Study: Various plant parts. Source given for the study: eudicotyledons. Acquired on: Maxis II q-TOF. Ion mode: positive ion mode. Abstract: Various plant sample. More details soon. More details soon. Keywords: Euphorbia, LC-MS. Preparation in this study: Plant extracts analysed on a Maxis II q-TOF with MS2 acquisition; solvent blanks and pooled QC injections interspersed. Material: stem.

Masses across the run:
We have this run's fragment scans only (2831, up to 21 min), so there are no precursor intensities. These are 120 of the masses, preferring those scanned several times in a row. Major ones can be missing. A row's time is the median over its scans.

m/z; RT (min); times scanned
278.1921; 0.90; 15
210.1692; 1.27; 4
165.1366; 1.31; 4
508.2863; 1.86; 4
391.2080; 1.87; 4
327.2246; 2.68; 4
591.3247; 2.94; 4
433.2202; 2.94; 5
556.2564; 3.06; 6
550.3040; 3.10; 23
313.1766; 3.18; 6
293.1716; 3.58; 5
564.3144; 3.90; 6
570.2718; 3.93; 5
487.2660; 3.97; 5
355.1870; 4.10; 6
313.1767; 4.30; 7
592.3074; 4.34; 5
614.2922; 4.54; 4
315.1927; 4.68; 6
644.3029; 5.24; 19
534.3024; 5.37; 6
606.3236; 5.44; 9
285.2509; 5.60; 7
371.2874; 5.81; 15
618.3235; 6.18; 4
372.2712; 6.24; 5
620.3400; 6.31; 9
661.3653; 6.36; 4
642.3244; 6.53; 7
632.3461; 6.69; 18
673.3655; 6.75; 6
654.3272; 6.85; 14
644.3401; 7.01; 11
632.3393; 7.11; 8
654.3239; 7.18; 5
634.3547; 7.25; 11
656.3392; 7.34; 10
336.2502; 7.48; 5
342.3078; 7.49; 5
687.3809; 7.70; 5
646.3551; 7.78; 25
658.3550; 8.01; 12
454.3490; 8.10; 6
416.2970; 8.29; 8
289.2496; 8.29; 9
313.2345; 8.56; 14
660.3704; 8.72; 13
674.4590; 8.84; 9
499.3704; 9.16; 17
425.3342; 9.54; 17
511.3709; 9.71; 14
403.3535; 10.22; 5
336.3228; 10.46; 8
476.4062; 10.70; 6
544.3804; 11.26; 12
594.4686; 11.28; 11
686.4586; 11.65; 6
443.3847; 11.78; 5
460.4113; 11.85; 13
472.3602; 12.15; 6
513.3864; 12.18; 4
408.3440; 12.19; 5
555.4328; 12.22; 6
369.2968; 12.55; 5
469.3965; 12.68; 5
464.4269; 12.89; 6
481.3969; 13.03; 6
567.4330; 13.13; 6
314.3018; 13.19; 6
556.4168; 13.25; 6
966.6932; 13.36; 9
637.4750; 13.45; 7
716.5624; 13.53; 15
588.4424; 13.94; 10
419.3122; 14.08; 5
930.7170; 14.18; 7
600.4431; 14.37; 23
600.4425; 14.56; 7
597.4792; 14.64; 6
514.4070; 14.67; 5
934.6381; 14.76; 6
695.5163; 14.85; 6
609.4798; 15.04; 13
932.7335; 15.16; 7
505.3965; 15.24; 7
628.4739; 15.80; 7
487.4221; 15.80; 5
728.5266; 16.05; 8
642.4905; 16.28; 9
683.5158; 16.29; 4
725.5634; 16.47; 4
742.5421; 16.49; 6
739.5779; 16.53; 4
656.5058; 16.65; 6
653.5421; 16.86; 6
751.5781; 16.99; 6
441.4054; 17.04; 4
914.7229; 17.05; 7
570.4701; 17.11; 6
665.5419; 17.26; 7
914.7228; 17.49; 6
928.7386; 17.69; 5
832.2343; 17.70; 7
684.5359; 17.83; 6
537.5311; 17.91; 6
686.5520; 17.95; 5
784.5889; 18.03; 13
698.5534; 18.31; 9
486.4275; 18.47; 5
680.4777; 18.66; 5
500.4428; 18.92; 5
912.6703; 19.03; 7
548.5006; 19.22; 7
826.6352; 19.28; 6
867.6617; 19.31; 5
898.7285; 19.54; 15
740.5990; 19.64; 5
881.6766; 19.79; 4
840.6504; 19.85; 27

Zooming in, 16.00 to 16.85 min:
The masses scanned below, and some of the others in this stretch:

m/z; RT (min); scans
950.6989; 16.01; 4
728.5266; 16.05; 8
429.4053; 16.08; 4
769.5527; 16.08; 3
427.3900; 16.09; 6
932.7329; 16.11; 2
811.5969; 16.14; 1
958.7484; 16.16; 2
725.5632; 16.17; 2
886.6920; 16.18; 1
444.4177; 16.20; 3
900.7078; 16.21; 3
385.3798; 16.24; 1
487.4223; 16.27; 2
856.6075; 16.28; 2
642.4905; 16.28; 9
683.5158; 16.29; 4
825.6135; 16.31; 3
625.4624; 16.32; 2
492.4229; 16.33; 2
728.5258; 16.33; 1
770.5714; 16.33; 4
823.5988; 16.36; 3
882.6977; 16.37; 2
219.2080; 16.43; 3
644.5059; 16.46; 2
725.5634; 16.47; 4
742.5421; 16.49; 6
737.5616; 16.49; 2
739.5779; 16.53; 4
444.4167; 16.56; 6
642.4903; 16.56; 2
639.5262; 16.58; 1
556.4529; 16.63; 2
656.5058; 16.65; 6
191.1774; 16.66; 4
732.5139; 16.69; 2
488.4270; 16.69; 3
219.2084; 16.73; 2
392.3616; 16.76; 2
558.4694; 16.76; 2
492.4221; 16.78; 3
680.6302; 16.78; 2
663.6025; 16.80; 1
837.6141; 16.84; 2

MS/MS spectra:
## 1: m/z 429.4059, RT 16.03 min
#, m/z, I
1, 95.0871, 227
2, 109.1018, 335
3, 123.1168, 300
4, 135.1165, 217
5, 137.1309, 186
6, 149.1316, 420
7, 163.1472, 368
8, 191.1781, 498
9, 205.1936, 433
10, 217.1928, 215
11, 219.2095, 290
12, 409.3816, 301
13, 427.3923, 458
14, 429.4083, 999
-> Likely formula C30H52O ([M+H]+, ion C30H53O+). Confidence 0.95.
Peak formulas, by exact mass:
  429.4083: precursor
  219.2095: C16H27+
  217.1928: C16H25+
  205.1936: C15H25+
  191.1781: C14H23+
  163.1472: C12H19+
  149.1316: C11H17+
  137.1309: C10H17+
  135.1165: C10H15+
  123.1168: C9H15+
  109.1018: C8H13+
  95.0871: C7H11+
Candidates for C30H52O [M+H]+, with the chance of each:
  Diplopterol, CC(C)(O)C1CCC2(C)C1CCC1(C)C2CCC2C3(C)CCCC(C)(C)C3CCC21C: 5%
  Epifriedelanol, CC1C(O)CCC2C1(C)CCC1C2(C)CCC2(C)C3CC(C)(C)CCC3(C)CCC12C: 5%
  CC1CCC2(C)CCC3(C)C(CCC4C5(C)C(O)CCC(C)(C)C5CCC43C)C2C1C: 4%
  moretan-29-ol, CC(CO)C1CCC2(C)C1CCC1(C)C2CCC2C3(C)CCCC(C)(C)C3CCC21C: 4%
  Tetrahymanol, CC1(C)CCCC2(C)C1CCC1(C)C2CCC2C3(C)CCC(O)C(C)(C)C3CCC21C: 3%
  none of these: 79%

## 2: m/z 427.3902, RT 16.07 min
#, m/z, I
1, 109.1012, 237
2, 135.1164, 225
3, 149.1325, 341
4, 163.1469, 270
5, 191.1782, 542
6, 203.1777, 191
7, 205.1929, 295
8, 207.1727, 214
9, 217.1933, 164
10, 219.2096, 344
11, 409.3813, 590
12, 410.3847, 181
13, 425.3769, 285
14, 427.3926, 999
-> Composition C30H51O+; not identified further. Confidence 1.00. Likely class: Prenol lipids.
Peak formulas, by exact mass:
  427.3926: precursor
  409.3813: C30H49+ (loss of H2O)
  219.2096: C16H27+
  217.1933: C16H25+
  207.1727: C14H23O+
  205.1929: C15H25+
  203.1777: C15H23+
  191.1782: C14H23+
  163.1469: C12H19+
  149.1325: C11H17+
  135.1164: C10H15+
  109.1012: C8H13+

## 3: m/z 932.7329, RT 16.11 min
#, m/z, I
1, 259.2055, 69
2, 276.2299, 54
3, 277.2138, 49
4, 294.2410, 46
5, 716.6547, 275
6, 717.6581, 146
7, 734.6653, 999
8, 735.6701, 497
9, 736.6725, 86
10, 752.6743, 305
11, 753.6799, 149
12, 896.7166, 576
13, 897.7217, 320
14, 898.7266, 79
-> Mass differences fit 2 H2O to 896.7166, C6H12O6 to 752.6743.

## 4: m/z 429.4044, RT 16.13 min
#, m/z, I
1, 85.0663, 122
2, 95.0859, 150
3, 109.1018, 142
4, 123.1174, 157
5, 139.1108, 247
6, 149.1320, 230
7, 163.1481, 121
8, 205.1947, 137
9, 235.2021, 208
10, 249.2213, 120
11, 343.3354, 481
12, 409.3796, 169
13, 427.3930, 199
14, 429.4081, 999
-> Candidate ion formulas, none certain: C30H53O+, score 0.21. By mass alone: 123.1174 C9H15+, 109.1018 C8H13+, 95.0859 C7H11+, 85.0663 C5H9O+.

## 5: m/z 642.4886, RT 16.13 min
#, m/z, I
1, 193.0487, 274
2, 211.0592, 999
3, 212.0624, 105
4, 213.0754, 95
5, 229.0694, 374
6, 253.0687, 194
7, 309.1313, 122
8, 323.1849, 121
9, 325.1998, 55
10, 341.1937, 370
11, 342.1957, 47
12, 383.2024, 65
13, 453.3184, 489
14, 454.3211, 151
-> Likely formula C36H64O8 ([M+NH4]+, ion C36H68NO8+). Confidence 0.88.
Peak formulas, by exact mass:
  453.3184: C26H45O6+
  341.1937: C18H29O6+
  325.1998: C18H29O5+
  323.1849: C18H27O5+
  309.1313: C16H21O6+
  253.0687: C12H13O6+
  229.0694: C10H13O6+
  213.0754: C10H13O5+
  211.0592: C10H11O5+
  193.0487: C10H9O4+

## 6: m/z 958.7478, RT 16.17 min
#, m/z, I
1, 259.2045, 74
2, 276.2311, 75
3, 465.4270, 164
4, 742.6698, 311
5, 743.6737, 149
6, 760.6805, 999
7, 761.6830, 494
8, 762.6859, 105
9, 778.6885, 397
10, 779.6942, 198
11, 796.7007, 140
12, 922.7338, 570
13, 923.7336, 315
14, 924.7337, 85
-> Mass differences fit C6H10O5 to 796.7007, C6H12O6 to 778.6885.

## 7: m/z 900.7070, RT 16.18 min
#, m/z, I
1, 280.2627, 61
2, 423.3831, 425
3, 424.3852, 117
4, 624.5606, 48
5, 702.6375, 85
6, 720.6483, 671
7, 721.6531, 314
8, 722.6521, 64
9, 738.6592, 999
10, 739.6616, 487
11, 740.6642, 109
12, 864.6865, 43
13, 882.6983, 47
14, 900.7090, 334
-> Mass differences fit C6H10O5 to 738.6592, C6H12O6 to 720.6483.

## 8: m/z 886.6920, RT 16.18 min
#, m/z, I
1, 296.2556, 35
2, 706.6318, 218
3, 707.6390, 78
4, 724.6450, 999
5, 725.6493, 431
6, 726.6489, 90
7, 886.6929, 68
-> Tentatively the lipid HexCer 44:2;O5 (C50H95NO11, [M+H]+). A better scan would help confirm this. Confidence 0.54.
Peak formulas, by exact mass:
  886.6929: precursor
  724.6450: C44H86NO6+
  706.6318: C44H84NO5+

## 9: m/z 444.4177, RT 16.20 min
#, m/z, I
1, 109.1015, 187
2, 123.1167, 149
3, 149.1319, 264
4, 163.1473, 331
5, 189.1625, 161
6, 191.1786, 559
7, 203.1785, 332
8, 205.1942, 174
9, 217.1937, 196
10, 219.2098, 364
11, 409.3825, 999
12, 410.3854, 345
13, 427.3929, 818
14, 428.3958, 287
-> Composition C30H54NO+; not identified further. Another ion of the same compound would help confirm this. Confidence 0.94.
Peak formulas, by exact mass:
  427.3929: C30H51O+ (loss of NH3)
  409.3825: C30H49+ (loss of H2O + NH3)
  219.2098: C16H27+
  217.1937: C16H25+
  205.1942: C15H25+
  203.1785: C15H23+
  191.1786: C14H23+
  189.1625: C14H21+
  163.1473: C12H19+
  149.1319: C11H17+
  123.1167: C9H15+
  109.1015: C8H13+

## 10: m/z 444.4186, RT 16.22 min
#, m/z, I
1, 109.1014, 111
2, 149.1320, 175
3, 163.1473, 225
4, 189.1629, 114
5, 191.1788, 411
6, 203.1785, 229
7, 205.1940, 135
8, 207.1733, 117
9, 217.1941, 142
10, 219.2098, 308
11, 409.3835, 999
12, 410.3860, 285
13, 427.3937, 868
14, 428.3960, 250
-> Composition C30H54NO+; not identified further. Another ion of the same compound would help confirm this. Confidence 0.95.
Peak formulas, by exact mass:
  427.3937: C30H51O+ (loss of NH3)
  409.3835: C30H49+ (loss of H2O + NH3)
  219.2098: C16H27+
  217.1941: C16H25+
  207.1733: C14H23O+
  205.1940: C15H25+
  203.1785: C15H23+
  191.1788: C14H23+
  189.1629: C14H21+
  163.1473: C12H19+
  149.1320: C11H17+
  109.1014: C8H13+

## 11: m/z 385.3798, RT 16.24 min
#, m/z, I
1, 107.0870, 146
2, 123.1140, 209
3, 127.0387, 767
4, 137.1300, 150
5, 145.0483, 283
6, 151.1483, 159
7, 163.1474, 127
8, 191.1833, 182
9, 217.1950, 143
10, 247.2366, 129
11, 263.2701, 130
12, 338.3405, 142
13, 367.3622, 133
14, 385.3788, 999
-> By mass alone: 151.1483 C11H19+, 107.0870 C8H11+.

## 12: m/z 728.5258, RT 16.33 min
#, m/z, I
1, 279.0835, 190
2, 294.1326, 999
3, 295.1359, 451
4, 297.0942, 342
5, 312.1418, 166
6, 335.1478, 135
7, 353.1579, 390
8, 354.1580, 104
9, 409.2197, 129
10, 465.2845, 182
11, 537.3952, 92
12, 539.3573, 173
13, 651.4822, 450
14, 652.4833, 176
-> Candidate ion formulas, none certain: C40H75NO8P+, score 0.26.

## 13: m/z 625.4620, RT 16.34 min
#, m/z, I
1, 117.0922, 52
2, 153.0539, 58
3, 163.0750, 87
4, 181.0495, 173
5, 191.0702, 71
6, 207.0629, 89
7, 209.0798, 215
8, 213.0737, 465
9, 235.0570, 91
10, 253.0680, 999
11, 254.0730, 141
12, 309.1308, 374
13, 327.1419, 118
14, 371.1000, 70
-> This mass peaks at the same time as that of scan 5, and together they fit one molecule, C36H64O8, as [M+NH4]+ there and [M+H]+ here. The ion is then C36H65O8+.
Peak formulas, by exact mass:
  327.1419: C16H23O7+
  309.1308: C16H21O6+
  253.0680: C12H13O6+
  235.0570: C12H11O5+
  213.0737: C10H13O5+
  209.0798: C11H13O4+
  207.0629: C11H11O4+
  191.0702: C11H11O3+
  181.0495: C9H9O4+
  163.0750: C10H11O2+
  153.0539: C8H9O3+
  117.0922: C6H13O2+

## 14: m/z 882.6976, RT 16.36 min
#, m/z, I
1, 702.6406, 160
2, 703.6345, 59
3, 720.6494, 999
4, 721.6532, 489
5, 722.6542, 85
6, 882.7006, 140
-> Mass differences fit C6H10O5 to 720.6494, C6H12O6 to 702.6406.

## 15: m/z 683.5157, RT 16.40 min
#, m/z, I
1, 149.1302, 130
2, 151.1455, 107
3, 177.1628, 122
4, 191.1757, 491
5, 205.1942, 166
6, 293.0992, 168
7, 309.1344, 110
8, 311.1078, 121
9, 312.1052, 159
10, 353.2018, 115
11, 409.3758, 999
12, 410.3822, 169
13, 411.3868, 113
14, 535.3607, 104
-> Ion formula probably C38H71N2O8+. Another ion of the same compound would help confirm this. Confidence 0.58.
Peak formulas, by exact mass:
  409.3758: C25H49N2O2+
  312.1052: C14H18NO7+
  205.1942: C15H25+
  191.1757: C9H23N2O2+
  177.1628: C13H21+

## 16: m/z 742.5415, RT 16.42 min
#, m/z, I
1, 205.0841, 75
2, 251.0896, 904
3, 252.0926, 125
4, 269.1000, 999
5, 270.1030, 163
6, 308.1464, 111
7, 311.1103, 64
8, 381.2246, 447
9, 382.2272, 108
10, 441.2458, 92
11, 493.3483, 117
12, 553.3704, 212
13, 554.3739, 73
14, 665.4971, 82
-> Ion formula probably C41H77NO8P+. A better scan would help confirm this.

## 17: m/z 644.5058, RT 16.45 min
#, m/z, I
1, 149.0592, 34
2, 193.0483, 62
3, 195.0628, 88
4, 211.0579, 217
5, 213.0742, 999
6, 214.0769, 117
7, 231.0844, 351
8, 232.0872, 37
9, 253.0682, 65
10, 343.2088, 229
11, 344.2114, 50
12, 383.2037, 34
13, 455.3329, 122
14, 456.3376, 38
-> Likely formula C36H66O8 ([M+NH4]+, ion C36H70NO8+). Confidence 0.72.
Peak formulas, by exact mass:
  455.3329: C26H47O6+
  253.0682: C12H13O6+
  231.0844: C10H15O6+
  213.0742: C10H13O5+
  211.0579: C10H11O5+
  195.0628: C10H11O4+
  193.0483: C10H9O4+

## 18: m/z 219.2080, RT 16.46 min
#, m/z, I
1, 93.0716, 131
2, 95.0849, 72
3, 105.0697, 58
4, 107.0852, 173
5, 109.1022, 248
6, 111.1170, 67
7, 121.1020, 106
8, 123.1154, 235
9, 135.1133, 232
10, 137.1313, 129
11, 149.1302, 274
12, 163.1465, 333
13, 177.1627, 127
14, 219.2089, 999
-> Composition C16H27+; not identified further. A better scan would help confirm this. Confidence 0.91.
Peak formulas, by exact mass:
  219.2089: precursor
  177.1627: C13H21+ (loss of C3H6)
  163.1465: C12H19+ (loss of C4H8)
  137.1313: C10H17+ (loss of C6H10)
  123.1154: C9H15+ (loss of C7H12)
  121.1020: C9H13+ (loss of C7H14)
  111.1170: C8H15+
  109.1022: C8H13+
  107.0852: C8H11+
  105.0697: C8H9+
  95.0849: C7H11+

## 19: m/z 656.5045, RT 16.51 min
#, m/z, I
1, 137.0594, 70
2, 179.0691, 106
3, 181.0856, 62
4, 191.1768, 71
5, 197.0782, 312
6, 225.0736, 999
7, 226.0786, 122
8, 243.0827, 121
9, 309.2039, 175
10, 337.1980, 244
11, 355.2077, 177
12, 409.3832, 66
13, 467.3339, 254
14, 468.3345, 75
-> Ion formula probably C37H70NO8+. A better scan would help confirm this. Confidence 0.60.
Peak formulas, by exact mass:
  467.3339: C27H47O6+
  309.2039: C18H29O4+
  225.0736: C11H13O5+
  197.0782: C10H13O4+
  191.1768: C14H23+
  181.0856: C10H13O3+
  179.0691: C10H11O3+
  137.0594: C8H9O2+

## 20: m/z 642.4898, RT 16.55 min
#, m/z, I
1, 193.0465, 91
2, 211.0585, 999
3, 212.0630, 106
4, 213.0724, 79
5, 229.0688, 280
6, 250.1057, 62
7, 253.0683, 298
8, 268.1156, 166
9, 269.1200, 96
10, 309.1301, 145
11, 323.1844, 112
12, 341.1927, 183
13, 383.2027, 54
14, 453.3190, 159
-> Likely formula C36H64O8 ([M+NH4]+, ion C36H68NO8+). Confidence 0.88.
Peak formulas, by exact mass:
  453.3190: C26H45O6+
  323.1844: C18H27O5+
  268.1156: C13H18NO5+
  253.0683: C12H13O6+
  250.1057: C13H16NO4+
  229.0688: C10H13O6+
  211.0585: C10H11O5+

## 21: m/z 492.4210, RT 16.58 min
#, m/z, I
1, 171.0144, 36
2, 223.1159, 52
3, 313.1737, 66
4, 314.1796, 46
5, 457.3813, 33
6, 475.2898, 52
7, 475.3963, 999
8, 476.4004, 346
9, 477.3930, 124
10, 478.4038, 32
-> Candidate ion formulas, none certain: C34H54NO+, score 0.66. Mass differences fit NH3 to 475.3963.

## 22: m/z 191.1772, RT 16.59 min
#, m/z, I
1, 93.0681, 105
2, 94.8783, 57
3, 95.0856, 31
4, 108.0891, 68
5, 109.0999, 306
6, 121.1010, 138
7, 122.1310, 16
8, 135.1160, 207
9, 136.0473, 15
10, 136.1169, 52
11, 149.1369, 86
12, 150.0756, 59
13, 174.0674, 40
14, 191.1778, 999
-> Composition C14H23+; not identified further. May be an in-source fragment. Confidence 0.90.
Peak formulas, by exact mass:
  191.1778: precursor
  135.1160: C10H15+ (loss of C4H8)
  121.1010: C9H13+ (loss of C5H10)
  109.0999: C8H13+ (loss of C6H10)
  95.0856: C7H11+ (loss of C7H12)
  93.0681: C7H9+ (loss of C7H14)

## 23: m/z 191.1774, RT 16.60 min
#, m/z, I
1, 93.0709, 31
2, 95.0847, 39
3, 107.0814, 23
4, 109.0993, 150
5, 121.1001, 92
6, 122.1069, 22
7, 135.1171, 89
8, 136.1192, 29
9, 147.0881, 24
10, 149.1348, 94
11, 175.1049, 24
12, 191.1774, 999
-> Composition C14H23+; not identified further. Confidence 0.90.
Peak formulas, by exact mass:
  191.1774: precursor
  135.1171: C10H15+ (loss of C4H8)
  121.1001: C9H13+ (loss of C5H10)
  109.0993: C8H13+ (loss of C6H10)
  95.0847: C7H11+ (loss of C7H12)
  93.0709: C7H9+ (loss of C7H14)

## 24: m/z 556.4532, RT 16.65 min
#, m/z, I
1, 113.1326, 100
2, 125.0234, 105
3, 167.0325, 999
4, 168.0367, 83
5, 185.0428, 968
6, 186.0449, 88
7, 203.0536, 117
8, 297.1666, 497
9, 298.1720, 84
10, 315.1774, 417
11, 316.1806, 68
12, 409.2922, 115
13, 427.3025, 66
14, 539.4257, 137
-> Likely formula C32H58O6 ([M+NH4]+, ion C32H62NO6+). Confidence 0.99. Likely class: Fatty Acyls.
Peak formulas, by exact mass:
  539.4257: C32H59O6+ (loss of NH3)
  427.3025: C24H43O6+
  315.1774: C16H27O6+
  203.0536: C8H11O6+
  185.0428: C8H9O5+
  167.0325: C8H7O4+
  125.0234: C6H5O3+
  113.1326: C8H17+

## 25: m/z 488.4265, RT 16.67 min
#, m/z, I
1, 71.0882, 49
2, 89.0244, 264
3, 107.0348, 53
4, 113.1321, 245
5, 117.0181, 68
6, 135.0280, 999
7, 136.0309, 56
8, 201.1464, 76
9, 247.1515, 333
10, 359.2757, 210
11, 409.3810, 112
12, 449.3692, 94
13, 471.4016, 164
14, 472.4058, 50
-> Likely formula C28H54O5 ([M+NH4]+, ion C28H58NO5+). A better scan would help confirm this. Confidence 0.79.
Peak formulas, by exact mass:
  471.4016: C28H55O5+ (loss of NH3)
  359.2757: C20H39O5+
  247.1515: C12H23O5+
  201.1464: C11H21O3+
  135.0280: C4H7O5+
  117.0181: C4H5O4+
  113.1321: C8H17+
  107.0348: C3H7O4+
  89.0244: C3H5O3+

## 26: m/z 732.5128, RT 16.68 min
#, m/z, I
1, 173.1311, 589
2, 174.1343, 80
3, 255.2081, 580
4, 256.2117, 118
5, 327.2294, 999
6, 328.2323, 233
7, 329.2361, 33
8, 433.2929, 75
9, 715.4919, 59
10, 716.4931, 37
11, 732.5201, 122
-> Tentatively CC(C)c1ccc2c(c1)CCC1C(C)(C(=O)OCCOCCOCCOC(=O)C3(C)CCCC4(C)c5ccc(C(C)C)cc5CCC34)CCCC21C (C46H66O6, [M+NH4]+). Confidence 0.62. Likely class: Prenol lipids.
Peak formulas, by exact mass:
  732.5201: precursor
  715.4919: C46H67O6+ (loss of NH3)
  433.2929: C26H41O5+
  327.2294: C22H31O2+
  255.2081: C19H27+
  173.1311: C13H17+
Candidates for C46H66O6 [M+NH4]+, with the chance of each:
  CC(C)c1ccc2c(c1)CCC1C(C)(C(=O)OCCOCCOCCOC(=O)C3(C)CCCC4(C)c5ccc(C(C)C)cc5CCC34)CCCC21C: 62%
  none of these: 38%

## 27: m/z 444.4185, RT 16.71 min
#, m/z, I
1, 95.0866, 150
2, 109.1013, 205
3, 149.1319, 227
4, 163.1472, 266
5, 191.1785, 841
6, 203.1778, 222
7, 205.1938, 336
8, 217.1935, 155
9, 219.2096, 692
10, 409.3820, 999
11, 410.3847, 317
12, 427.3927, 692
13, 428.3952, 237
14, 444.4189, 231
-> Composition C30H54NO+; not identified further. Confidence 1.00.
Peak formulas, by exact mass:
  444.4189: precursor
  427.3927: C30H51O+ (loss of NH3)
  409.3820: C30H49+ (loss of H2O + NH3)
  219.2096: C16H27+
  217.1935: C16H25+
  205.1938: C15H25+
  203.1778: C15H23+
  191.1785: C14H23+
  163.1472: C12H19+
  149.1319: C11H17+
  109.1013: C8H13+
  95.0866: C7H11+

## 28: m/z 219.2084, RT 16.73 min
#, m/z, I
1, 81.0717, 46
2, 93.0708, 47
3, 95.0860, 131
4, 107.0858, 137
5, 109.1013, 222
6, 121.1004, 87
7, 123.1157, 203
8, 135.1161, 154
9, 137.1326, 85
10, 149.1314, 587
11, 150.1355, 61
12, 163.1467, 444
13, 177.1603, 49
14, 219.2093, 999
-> Composition C16H27+; not identified further. Confidence 1.00.
Peak formulas, by exact mass:
  219.2093: precursor
  163.1467: C12H19+ (loss of C4H8)
  149.1314: C11H17+ (loss of C5H10)
  137.1326: C10H17+ (loss of C6H10)
  135.1161: C10H15+ (loss of C6H12)
  123.1157: C9H15+ (loss of C7H12)
  121.1004: C9H13+ (loss of C7H14)
  109.1013: C8H13+
  107.0858: C8H11+
  95.0860: C7H11+
  93.0708: C7H9+

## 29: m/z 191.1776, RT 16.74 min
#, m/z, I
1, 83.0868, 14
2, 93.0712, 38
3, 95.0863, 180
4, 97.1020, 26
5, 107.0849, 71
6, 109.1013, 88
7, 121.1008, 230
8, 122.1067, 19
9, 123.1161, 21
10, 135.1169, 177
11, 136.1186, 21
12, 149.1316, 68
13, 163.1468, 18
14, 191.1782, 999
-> Composition C14H23+; not identified further. Confidence 1.00.
Peak formulas, by exact mass:
  191.1782: precursor
  163.1468: C12H19+ (loss of C2H4)
  149.1316: C11H17+ (loss of C3H6)
  135.1169: C10H15+ (loss of C4H8)
  123.1161: C9H15+ (loss of C5H8)
  121.1008: C9H13+ (loss of C5H10)
  109.1013: C8H13+ (loss of C6H10)
  107.0849: C8H11+ (loss of C6H12)
  97.1020: C7H13+ (loss of C7H10)
  95.0863: C7H11+ (loss of C7H12)
  93.0712: C7H9+ (loss of C7H14)
  83.0868: C6H11+

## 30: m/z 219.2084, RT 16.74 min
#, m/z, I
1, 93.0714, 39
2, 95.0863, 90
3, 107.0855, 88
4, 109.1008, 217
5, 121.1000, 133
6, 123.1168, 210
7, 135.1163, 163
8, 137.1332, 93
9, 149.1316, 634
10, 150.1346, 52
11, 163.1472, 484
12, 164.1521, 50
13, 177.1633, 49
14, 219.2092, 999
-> Composition C16H27+; not identified further. Confidence 1.00.
Peak formulas, by exact mass:
  219.2092: precursor
  177.1633: C13H21+ (loss of C3H6)
  163.1472: C12H19+ (loss of C4H8)
  149.1316: C11H17+ (loss of C5H10)
  137.1332: C10H17+ (loss of C6H10)
  135.1163: C10H15+ (loss of C6H12)
  123.1168: C9H15+ (loss of C7H12)
  121.1000: C9H13+ (loss of C7H14)
  109.1008: C8H13+
  107.0855: C8H11+
  95.0863: C7H11+
  93.0714: C7H9+

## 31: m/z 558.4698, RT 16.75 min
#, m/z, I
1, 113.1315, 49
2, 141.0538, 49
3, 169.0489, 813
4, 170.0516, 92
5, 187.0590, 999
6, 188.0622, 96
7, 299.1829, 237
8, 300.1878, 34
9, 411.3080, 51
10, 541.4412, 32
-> Likely formula C32H60O6 ([M+NH4]+, ion C32H64NO6+). Confidence 0.99. Likely class: Fatty Acyls.
Peak formulas, by exact mass:
  299.1829: C16H27O5+
  187.0590: C8H11O5+
  169.0489: C8H9O4+
  141.0538: C7H9O3+
  113.1315: C8H17+
Candidates for C32H60O6 [M+NH4]+, with the chance of each:
  tris(2-ethylhexyl) pentane-1,3,5-tricarboxylate, CCCCC(CC)COC(=O)CCC(CCC(=O)OCC(CC)CCCC)C(=O)OCC(CC)CCCC: 7%
  trioctyl pentane-1,1,1-tricarboxylate, CCCCCCCCOC(=O)C(CCCC)(C(=O)OCCCCCCCC)C(=O)OCCCCCCCC: 3%
  none of these: 90%

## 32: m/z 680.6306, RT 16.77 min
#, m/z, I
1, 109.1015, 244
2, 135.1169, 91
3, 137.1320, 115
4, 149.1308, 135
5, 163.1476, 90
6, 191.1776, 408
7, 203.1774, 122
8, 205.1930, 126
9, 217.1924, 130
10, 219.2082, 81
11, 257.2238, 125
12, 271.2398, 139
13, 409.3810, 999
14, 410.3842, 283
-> Likely formula C46H78O2 ([M+NH4]+, ion C46H82NO2+). Confidence 0.98. Likely class: Prenol lipids.
Peak formulas, by exact mass:
  409.3810: C30H49+
  271.2398: C20H31+
  257.2238: C19H29+
  219.2082: C16H27+
  217.1924: C16H25+
  205.1930: C15H25+
  203.1774: C15H23+
  191.1776: C14H23+
  163.1476: C12H19+
  149.1308: C11H17+
  137.1320: C10H17+
  135.1169: C10H15+
  109.1015: C8H13+
Candidates for C46H78O2 [M+NH4]+, with the chance of each:
  lanosteryl palmitoleate, CCCCCCC=CCCCCCCCC(=O)OC1CCC2(C)C3=C(CCC2C1(C)C)C1(C)CCC(C(C)CCC=C(C)C)C1(C)CC3: 12%
  C=C(C)C1CCC2(C)CCC3(C)C(CCC4C5(C)CCC(OC(=O)CCCCCCCC=CCCCCCC)C(C)(C)C5CCC43C)C12 (in silico): 5%
  none of these: 83%

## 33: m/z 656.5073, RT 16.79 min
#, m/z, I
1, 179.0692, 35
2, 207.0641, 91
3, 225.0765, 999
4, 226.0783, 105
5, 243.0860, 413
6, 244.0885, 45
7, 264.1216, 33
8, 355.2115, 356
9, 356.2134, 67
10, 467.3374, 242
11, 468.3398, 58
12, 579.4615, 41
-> Likely formula C37H66O8 ([M+NH4]+, ion C37H70NO8+). Confidence 0.94. Likely class: Carboxylic acids and derivatives.
Peak formulas, by exact mass:
  579.4615: C35H63O6+ (loss of C2H7NO2)
  467.3374: C27H47O6+
  355.2115: C19H31O6+
  243.0860: C11H15O6+
  225.0765: C11H13O5+
  207.0641: C11H11O4+

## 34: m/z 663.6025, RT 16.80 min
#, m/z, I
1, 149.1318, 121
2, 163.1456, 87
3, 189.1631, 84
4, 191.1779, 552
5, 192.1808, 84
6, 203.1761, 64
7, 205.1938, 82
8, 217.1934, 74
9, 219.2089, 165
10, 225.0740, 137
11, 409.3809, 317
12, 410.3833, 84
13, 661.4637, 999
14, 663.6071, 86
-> Elutes with scan 32, and the two masses fit one molecule, C46H78O2, as [M+NH4]+ there and [M+H]+ here. So this ion is probably C46H79O2+.
Peak formulas, by exact mass:
  663.6071: precursor
  409.3809: C30H49+
  219.2089: C16H27+
  217.1934: C16H25+
  205.1938: C15H25+
  191.1779: C14H23+
  189.1631: C14H21+
  149.1318: C11H17+

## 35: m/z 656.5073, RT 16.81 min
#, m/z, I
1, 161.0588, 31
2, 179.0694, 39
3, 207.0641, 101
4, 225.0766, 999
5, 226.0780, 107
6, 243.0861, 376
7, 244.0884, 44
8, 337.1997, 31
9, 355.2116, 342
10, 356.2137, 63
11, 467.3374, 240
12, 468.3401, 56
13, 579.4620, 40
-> Likely formula C37H66O8 ([M+NH4]+, ion C37H70NO8+). Confidence 0.94. Likely class: Carboxylic acids and derivatives.
Peak formulas, by exact mass:
  579.4620: C35H63O6+ (loss of C2H7NO2)
  467.3374: C27H47O6+
  355.2116: C19H31O6+
  243.0861: C11H15O6+
  225.0766: C11H13O5+
  207.0641: C11H11O4+

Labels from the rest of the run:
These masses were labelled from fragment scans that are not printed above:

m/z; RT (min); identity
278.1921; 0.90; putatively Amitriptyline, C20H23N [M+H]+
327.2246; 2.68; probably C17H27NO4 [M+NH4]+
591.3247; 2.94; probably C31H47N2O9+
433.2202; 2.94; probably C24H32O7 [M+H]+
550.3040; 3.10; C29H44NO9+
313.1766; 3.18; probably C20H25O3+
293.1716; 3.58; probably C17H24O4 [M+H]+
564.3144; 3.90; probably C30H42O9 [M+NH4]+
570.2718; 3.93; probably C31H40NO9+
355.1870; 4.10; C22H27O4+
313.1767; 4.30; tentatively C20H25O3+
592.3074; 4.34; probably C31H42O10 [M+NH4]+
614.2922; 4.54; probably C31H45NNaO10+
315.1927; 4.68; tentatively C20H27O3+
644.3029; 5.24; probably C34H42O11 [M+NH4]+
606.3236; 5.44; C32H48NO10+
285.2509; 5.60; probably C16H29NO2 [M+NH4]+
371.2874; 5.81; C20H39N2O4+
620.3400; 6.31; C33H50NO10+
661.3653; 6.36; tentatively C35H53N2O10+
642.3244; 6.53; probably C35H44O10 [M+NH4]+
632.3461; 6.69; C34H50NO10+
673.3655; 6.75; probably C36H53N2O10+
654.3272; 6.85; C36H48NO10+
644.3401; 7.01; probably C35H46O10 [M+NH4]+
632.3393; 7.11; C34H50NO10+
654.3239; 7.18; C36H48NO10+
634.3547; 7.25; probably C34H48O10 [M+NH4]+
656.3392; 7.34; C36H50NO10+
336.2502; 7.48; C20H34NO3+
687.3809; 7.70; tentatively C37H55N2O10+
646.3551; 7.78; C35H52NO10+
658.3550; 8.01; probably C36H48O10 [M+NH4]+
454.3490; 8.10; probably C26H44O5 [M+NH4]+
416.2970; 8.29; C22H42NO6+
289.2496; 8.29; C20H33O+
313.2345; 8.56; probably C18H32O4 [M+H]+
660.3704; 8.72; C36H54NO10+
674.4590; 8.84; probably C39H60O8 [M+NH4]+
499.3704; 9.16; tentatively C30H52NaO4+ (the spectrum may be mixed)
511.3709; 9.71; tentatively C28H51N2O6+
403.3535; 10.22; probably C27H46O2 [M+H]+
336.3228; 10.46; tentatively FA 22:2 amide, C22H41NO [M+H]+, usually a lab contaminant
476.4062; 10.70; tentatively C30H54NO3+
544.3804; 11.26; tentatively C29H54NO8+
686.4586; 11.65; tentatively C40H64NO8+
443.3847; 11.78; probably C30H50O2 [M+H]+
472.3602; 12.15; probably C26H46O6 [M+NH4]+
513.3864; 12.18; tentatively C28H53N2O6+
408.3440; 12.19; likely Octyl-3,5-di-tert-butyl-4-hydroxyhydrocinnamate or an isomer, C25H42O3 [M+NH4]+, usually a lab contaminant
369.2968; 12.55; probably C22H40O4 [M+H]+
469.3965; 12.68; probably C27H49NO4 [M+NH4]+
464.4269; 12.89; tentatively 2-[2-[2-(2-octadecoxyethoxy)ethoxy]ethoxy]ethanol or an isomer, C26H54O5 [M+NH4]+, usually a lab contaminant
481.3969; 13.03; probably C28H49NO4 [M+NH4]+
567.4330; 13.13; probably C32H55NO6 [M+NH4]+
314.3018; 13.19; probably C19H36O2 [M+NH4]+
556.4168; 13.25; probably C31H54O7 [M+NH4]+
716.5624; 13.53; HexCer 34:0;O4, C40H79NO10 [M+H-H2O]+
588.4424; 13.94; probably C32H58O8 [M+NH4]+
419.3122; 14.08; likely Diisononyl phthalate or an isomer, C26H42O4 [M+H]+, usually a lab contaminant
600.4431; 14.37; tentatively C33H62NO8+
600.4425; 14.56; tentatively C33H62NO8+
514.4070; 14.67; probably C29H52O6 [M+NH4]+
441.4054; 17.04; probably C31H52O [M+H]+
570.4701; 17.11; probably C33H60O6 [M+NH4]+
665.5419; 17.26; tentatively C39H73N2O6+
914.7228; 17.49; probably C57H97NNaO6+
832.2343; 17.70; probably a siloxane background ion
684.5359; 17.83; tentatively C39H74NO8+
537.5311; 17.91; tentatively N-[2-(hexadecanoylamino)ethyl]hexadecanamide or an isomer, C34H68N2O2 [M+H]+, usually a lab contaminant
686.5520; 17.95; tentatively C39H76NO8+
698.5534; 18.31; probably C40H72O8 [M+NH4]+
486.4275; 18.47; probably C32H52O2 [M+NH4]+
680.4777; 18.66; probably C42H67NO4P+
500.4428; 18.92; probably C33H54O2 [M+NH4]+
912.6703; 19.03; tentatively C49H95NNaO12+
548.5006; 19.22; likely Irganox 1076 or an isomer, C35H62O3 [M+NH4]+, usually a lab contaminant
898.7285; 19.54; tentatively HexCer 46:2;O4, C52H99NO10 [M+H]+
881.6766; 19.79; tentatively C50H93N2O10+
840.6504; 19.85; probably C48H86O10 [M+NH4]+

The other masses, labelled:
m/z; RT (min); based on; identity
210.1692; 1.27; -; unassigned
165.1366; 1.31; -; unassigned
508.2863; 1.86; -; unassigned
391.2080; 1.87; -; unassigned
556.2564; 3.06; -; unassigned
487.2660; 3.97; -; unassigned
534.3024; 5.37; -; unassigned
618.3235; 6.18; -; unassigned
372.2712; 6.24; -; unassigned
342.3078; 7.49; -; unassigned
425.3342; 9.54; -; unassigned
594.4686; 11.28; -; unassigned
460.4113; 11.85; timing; probably [M+NH4]+ of the molecule that gives 443.3847 (C30H50O2)
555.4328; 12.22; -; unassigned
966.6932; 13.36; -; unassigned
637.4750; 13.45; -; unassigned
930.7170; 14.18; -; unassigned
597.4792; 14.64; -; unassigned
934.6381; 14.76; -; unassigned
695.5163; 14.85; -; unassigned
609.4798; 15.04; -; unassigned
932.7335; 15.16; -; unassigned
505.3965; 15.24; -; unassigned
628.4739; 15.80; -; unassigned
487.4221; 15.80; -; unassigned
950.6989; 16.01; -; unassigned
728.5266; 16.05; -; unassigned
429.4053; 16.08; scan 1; probably C30H52O [M+H]+
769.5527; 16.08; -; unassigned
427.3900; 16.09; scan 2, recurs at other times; C30H51O+ (perhaps background, or a peak's tail)
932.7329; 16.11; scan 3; unassigned
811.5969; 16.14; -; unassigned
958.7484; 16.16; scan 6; unassigned
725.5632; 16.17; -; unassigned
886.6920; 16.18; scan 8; tentatively HexCer 44:2;O5, C50H95NO11 [M+H]+
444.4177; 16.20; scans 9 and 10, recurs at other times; probably C30H54NO+ (perhaps background, or a peak's tail)
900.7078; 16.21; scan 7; unassigned
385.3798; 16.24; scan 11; unassigned
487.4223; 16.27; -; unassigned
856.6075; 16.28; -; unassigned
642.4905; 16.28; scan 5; probably C36H64O8 [M+NH4]+
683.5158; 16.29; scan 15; tentatively C38H71N2O8+
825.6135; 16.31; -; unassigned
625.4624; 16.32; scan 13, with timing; probably [M+H]+ of the molecule that gives 642.4905 (C36H64O8)
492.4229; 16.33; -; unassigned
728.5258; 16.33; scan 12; unassigned
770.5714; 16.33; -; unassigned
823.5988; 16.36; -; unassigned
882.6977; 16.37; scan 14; unassigned
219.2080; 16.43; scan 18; probably C16H27+
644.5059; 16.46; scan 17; probably C36H66O8 [M+NH4]+
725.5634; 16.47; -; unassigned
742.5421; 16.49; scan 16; tentatively C41H77NO8P+
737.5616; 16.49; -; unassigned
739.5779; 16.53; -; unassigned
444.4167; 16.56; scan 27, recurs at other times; C30H54NO+ (perhaps background, or a peak's tail)
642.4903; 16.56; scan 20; probably C36H64O8 [M+NH4]+
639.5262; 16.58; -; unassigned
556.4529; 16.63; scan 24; probably C32H58O6 [M+NH4]+
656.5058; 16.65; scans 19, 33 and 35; probably C37H66O8 [M+NH4]+
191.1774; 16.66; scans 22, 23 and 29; C14H23+
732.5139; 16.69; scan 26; tentatively CC(C)c1ccc2c(c1)CCC1C(C)(C(=O)OCCOCCOCCOC(=O)C3(C)CCCC4(C)c5ccc(C(C)C)cc5CCC34)CCCC21C, C46H66O6 [M+NH4]+, usually a lab contaminant
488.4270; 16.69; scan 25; probably C28H54O5 [M+NH4]+
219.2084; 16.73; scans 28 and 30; C16H27+
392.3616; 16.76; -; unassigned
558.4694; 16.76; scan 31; probably C32H60O6 [M+NH4]+
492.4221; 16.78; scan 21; unassigned
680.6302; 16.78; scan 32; probably C46H78O2 [M+NH4]+
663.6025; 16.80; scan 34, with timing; probably [M+H]+ of the molecule that gives 680.6302 (C46H78O2)
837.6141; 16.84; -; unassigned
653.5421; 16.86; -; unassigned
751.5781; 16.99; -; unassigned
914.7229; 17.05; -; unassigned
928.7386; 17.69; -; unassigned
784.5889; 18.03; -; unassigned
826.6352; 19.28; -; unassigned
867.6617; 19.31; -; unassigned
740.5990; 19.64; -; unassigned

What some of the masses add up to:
- At 11.78 min, 2 masses probably come from one molecule, C30H50O2: 443.3847 [M+H]+ and 460.4113 [M+NH4]+.
- At 16.28 min, 2 masses probably come from one molecule, C36H64O8: 642.4905 [M+NH4]+ and 625.4624 [M+H]+.
- At 16.78 min, 2 masses probably come from one molecule, C46H78O2: 680.6302 [M+NH4]+ and 663.6025 [M+H]+.